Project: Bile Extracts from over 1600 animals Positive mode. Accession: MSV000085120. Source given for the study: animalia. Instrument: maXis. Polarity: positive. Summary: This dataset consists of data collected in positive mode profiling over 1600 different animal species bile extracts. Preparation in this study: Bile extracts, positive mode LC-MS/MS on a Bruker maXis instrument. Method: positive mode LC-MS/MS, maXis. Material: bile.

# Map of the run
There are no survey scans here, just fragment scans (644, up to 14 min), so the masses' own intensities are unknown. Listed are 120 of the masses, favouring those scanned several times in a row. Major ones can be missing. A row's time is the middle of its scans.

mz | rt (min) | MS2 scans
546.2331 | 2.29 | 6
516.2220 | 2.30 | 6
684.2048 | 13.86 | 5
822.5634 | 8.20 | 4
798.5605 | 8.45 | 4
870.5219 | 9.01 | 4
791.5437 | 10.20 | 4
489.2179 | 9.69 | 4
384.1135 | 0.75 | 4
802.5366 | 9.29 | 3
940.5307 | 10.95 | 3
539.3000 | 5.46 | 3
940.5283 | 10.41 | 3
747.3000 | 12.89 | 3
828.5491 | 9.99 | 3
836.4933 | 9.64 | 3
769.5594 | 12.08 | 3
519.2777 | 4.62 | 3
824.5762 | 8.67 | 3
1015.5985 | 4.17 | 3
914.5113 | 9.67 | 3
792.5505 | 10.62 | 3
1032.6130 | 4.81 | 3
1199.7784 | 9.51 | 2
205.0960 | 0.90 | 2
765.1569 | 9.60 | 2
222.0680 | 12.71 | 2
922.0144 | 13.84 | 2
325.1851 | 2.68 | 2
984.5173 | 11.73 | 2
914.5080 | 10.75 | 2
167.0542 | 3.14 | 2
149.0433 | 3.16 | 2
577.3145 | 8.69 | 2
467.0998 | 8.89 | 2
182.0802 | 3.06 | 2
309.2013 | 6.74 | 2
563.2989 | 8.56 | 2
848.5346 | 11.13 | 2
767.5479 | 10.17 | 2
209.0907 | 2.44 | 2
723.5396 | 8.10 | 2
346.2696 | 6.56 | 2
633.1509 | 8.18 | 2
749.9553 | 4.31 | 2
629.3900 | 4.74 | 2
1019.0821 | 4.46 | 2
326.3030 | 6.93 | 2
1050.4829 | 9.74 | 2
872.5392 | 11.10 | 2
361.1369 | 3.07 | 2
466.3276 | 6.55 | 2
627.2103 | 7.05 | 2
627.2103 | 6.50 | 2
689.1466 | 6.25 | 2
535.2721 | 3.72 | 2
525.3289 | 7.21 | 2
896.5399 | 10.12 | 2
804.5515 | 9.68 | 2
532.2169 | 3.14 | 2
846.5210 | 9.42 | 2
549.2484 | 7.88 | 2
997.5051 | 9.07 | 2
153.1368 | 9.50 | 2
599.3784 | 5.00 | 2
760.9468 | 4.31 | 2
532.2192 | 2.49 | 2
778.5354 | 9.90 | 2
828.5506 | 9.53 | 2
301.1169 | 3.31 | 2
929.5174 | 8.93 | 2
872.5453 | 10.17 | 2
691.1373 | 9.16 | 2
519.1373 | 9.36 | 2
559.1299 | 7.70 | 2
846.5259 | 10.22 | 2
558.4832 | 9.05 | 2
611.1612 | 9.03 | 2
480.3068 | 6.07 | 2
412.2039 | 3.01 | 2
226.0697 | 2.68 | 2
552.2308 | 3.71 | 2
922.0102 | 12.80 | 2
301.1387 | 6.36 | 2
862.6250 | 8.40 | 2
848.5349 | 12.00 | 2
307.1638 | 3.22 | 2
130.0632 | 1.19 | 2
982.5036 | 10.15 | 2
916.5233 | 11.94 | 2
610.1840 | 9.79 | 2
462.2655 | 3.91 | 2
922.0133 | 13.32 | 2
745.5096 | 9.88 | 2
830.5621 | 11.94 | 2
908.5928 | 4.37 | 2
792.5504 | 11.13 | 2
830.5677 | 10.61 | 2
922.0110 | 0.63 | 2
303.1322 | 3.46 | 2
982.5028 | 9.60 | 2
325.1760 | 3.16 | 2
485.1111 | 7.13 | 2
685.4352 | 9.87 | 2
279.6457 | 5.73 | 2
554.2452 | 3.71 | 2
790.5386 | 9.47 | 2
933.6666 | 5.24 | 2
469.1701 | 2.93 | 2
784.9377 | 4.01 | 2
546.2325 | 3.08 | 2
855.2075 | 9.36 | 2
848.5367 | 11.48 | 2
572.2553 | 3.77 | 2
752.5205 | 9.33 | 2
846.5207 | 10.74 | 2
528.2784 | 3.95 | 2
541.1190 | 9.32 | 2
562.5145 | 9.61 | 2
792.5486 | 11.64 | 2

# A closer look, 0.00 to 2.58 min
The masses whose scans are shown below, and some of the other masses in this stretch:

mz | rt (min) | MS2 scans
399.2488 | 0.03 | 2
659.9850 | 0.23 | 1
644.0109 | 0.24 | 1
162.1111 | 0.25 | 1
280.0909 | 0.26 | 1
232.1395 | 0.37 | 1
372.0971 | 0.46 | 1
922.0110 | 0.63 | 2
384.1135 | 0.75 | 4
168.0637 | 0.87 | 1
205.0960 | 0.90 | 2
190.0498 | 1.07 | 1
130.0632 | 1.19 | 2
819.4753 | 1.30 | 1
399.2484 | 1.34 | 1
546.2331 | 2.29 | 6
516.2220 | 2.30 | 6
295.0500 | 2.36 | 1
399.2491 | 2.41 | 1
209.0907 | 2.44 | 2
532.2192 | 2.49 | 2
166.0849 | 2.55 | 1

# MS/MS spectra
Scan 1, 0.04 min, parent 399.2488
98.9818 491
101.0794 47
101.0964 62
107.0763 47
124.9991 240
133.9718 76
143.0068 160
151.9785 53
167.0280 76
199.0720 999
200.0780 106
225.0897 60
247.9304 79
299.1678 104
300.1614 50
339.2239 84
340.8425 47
Likely Tri(butoxyethyl)phosphate, CCCCOCCOP(=O)(OCCOCCCC)OCCOCCCC (C18H39O7P, [M+H]+). This scan alone may not settle the call.
Possible structures for C18H39O7P [M+H]+ (probability): Tri(butoxyethyl)phosphate, CCCCOCCOP(=O)(OCCOCCCC)OCCOCCCC, p=0.85; not listed, p=0.15
Annotated peaks: m/z 199.0720 C6H16O5P+; m/z 124.9991 C2H6O4P+; m/z 101.0964 C6H13O+ from *CCOCCCC

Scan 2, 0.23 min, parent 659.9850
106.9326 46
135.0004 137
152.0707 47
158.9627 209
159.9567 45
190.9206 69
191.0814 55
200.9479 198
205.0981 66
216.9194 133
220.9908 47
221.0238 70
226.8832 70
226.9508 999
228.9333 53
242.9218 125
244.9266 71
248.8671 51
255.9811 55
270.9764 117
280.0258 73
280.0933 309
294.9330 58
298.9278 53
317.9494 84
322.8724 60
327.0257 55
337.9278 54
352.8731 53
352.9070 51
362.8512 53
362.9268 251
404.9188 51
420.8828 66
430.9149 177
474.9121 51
Likely inorganic or metal-containing ion. This scan alone may not settle the call.

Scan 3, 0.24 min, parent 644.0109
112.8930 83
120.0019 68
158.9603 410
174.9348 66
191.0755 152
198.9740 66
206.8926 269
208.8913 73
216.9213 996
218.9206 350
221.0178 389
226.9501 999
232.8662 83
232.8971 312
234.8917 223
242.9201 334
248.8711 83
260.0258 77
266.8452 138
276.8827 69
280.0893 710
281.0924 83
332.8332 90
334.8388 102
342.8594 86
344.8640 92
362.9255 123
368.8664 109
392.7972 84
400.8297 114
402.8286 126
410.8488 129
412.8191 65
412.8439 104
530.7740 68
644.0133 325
Likely inorganic or metal-containing ion. This scan alone may not settle the call.

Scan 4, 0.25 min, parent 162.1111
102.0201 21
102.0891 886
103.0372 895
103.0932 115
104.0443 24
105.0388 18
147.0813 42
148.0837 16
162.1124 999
Composition C7H16NO3+; not identified further. This scan alone may not settle the call.

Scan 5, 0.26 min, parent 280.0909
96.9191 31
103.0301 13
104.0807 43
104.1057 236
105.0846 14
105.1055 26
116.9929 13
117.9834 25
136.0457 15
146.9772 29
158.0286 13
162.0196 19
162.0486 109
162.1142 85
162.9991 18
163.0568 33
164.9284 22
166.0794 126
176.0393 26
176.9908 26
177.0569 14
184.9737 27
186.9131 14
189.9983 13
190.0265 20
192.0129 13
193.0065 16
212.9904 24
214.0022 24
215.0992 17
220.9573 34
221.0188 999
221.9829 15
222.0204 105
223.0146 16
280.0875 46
[M+Na]+ of C8H20NO6P; best candidate, uncertain: Glycero-3-phosphocholine, C[N+](C)(C)CCOP(=O)([O-])OCC(O)CO. This scan alone may not settle the call.
Possible structures for C8H20NO6P [M+Na]+ (probability): Glycero-3-phosphocholine, C[N+](C)(C)CCOP(=O)([O-])OCC(O)CO, p=0.54; beta-glycerylphosphocholine, C[N+](C)(C)CCOP(=O)([O-])OC(CO)CO, p=0.12; not listed, p=0.34
Annotated peaks: m/z 280.0875 C8H20NNaO6P+ precursor; m/z 221.0188 C5H11NaO6P+ (C3H9N lost); m/z 104.1057 C5H14NO+

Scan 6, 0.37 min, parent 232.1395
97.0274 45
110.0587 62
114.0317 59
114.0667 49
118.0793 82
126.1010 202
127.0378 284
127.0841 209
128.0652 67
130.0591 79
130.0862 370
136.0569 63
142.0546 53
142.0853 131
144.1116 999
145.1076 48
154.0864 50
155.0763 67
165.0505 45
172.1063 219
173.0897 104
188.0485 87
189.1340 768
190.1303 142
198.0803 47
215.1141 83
Best ion formula, uncertain: C8H18N5O3+. Class: Carboxylic acids and derivatives.
Annotated peaks: m/z 215.1141 C8H15N4O3+ (NH3 lost); m/z 189.1340 C7H17N4O2+ (HNCO lost); m/z 172.1063 C7H14N3O2+ (CH4N2O lost); m/z 145.1076 C5H13N4O+ (C3H5NO2 lost); m/z 144.1116 C6H14N3O+ (C2H4N2O2 lost); m/z 130.0862 C6H12NO2+; m/z 130.0591 C4H8N3O2+; m/z 126.1010 C6H12N3+; m/z 110.0587 C6H8NO+; m/z 97.0274 C5H5O2+

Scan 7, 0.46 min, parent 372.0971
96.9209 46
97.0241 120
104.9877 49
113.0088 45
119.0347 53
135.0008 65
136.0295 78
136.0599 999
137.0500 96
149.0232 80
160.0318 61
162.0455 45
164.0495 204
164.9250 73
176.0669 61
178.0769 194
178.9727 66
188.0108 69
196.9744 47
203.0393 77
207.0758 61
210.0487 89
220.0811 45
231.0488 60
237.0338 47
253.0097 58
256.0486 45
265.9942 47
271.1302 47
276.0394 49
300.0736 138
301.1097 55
Unknown.

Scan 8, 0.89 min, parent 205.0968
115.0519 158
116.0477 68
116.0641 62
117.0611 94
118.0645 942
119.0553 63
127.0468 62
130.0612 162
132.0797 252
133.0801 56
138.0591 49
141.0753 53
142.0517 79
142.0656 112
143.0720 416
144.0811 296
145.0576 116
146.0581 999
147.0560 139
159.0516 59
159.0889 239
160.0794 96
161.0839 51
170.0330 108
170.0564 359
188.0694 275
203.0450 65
Best ion formula, uncertain: C11H13N2O2+. This scan alone may not settle the call.
Possible structures for C11H12N2O2 [M+H]+ (probability): Tryptophan, NC(Cc1c[nH]c2ccccc12)C(=O)O, p=0.19; not listed, p=0.81
Annotated peaks: m/z 188.0694 C11H10NO2+ (NH3 lost); m/z 146.0581 C9H8NO+ (C2H5NO lost); m/z 132.0797 C9H10N+ (C2H3NO2 lost); m/z 118.0645 C8H8N+ (C3H5NO2 lost); m/z 116.0477 C8H6N+ (C3H7NO2 lost)

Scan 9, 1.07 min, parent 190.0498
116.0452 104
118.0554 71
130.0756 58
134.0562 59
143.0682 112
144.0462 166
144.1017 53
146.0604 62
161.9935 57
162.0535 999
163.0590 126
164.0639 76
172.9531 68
Mass differences fit CO to 162.0535. Formula candidates: C10H8NO3+ 0.87. The first would be C10H7NO3 as [M+H]+. Under C10H8NO3+: fragment formulas: 162.0535 C9H8NO2+, 146.0604 C9H8NO+. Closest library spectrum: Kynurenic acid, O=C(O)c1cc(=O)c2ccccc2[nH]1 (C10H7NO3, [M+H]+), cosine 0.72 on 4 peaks; too weak to name it.

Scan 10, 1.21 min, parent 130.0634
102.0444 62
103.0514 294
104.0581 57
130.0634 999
Best ion formula, uncertain: C9H8N+. This scan alone may not settle the call.

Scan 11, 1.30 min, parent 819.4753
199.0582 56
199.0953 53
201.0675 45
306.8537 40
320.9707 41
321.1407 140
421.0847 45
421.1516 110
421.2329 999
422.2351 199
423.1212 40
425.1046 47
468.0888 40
Best ion formula, uncertain: C36H78NaO14P2+. This scan alone may not settle the call.
Annotated peaks: m/z 199.0953 C10H15O4+; m/z 199.0582 C9H11O5+

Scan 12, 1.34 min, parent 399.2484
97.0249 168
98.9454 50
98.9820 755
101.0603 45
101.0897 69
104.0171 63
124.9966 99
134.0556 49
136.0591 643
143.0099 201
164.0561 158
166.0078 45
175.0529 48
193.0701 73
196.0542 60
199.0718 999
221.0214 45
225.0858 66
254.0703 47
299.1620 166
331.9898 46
[M+H]+ of C18H39O7P; probably Tri(butoxyethyl)phosphate, CCCCOCCOP(=O)(OCCOCCCC)OCCOCCCC or a near isomer. Class: Organic phosphoric acids and derivatives.
Possible structures for C18H39O7P [M+H]+ (probability): Tri(butoxyethyl)phosphate, CCCCOCCOP(=O)(OCCOCCCC)OCCOCCCC, p=0.40; not listed, p=0.60
Annotated peaks: m/z 299.1620 C12H28O6P+; m/z 225.0858 C8H18O5P+; m/z 199.0718 C6H16O5P+; m/z 143.0099 C2H8O5P+; m/z 101.0603 C5H9O2+; m/z 98.9820 H4O4P+

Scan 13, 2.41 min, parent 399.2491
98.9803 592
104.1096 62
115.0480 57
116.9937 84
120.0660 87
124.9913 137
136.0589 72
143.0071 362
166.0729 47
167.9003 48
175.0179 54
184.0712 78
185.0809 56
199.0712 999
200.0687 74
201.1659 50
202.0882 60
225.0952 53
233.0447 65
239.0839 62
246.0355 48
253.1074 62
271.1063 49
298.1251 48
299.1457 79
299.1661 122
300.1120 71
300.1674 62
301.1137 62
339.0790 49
[M+H]+ of C18H39O7P; best candidate, uncertain: Tri(butoxyethyl)phosphate, CCCCOCCOP(=O)(OCCOCCCC)OCCOCCCC. Much of the strong signal is not assigned to this ion.

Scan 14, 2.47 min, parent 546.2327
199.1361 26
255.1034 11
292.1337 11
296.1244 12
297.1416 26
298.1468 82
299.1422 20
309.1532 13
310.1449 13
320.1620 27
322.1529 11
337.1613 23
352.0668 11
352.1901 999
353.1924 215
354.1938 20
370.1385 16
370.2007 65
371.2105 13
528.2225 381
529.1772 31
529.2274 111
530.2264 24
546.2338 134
Ion C28H36NO10+, likely [M+H]+ of C28H35NO10; structure open. Class: Phenanthrenes and derivatives.
Annotated peaks: m/z 546.2338 C28H36NO10+ precursor; m/z 528.2225 C28H34NO9+ (H2O lost); m/z 370.2007 C22H28NO4+; m/z 352.1901 C22H26NO3+; m/z 298.1468 C11H24NO8+

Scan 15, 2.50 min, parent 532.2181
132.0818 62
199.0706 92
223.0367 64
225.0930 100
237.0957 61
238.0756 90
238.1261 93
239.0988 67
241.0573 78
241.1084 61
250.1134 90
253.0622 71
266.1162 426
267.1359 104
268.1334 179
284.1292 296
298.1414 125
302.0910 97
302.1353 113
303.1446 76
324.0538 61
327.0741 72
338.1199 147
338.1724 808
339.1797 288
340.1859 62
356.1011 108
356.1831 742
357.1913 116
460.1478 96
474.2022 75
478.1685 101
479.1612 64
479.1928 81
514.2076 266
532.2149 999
Best ion formula, uncertain: C27H34NO10+.
Annotated peaks: m/z 532.2149 C27H34NO10+ precursor; m/z 514.2076 C27H32NO9+ (H2O lost); m/z 478.1685 C23H28NO10+ (C4H6 lost); m/z 356.1831 C21H26NO4+; m/z 339.1797 C18H27O6+; m/z 338.1724 C21H24NO3+; m/z 338.1199 C16H20NO7+; m/z 302.1353 C17H20NO4+; m/z 298.1414 C18H20NO3+; m/z 268.1334 C17H18NO2+; m/z 267.1359 C18H19O2+; m/z 266.1162 C17H16NO2+; m/z 238.1261 C9H20NO6+; m/z 237.0957 C9H17O7+

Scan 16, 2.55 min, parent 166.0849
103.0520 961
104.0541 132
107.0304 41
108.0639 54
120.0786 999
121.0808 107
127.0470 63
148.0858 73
Composition C9H12NO2+; not identified further. This scan alone may not settle the call. Much of the strong signal is not assigned to this ion.

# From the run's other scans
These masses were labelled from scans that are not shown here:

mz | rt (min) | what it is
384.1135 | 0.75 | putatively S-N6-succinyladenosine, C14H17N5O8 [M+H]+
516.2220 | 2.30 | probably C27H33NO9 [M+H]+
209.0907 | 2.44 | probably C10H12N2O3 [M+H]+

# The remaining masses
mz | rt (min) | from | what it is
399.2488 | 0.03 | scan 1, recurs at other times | likely Tri(butoxyethyl)phosphate, C18H39O7P [M+H]+, usually a lab contaminant (perhaps background, or a peak's tail)
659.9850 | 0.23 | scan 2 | probably an inorganic or metal-containing ion
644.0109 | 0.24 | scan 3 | probably an inorganic or metal-containing ion
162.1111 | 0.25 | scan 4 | probably C7H16NO3+
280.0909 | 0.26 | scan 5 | tentatively Glycero-3-phosphocholine, C8H20NO6P [M+Na]+
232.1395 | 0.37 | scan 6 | tentatively C8H18N5O3+
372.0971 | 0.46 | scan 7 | no label
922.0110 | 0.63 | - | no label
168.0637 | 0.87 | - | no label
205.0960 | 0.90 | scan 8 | tentatively C11H13N2O2+
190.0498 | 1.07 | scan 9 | no label
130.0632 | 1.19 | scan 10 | tentatively C9H8N+
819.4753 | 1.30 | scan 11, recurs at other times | tentatively C36H78NaO14P2+ (perhaps background, or a peak's tail)
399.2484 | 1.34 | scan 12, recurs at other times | likely Tri(butoxyethyl)phosphate or an isomer, C18H39O7P [M+H]+, usually a lab contaminant (perhaps background, or a peak's tail)
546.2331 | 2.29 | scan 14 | probably C28H35NO10 [M+H]+
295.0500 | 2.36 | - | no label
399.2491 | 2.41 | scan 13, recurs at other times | tentatively Tri(butoxyethyl)phosphate, C18H39O7P [M+H]+ (the spectrum may be mixed), usually a lab contaminant (perhaps background, or a peak's tail)
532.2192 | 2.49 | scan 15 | tentatively C27H34NO10+
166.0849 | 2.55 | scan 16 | probably C9H12NO2+ (the spectrum may be mixed)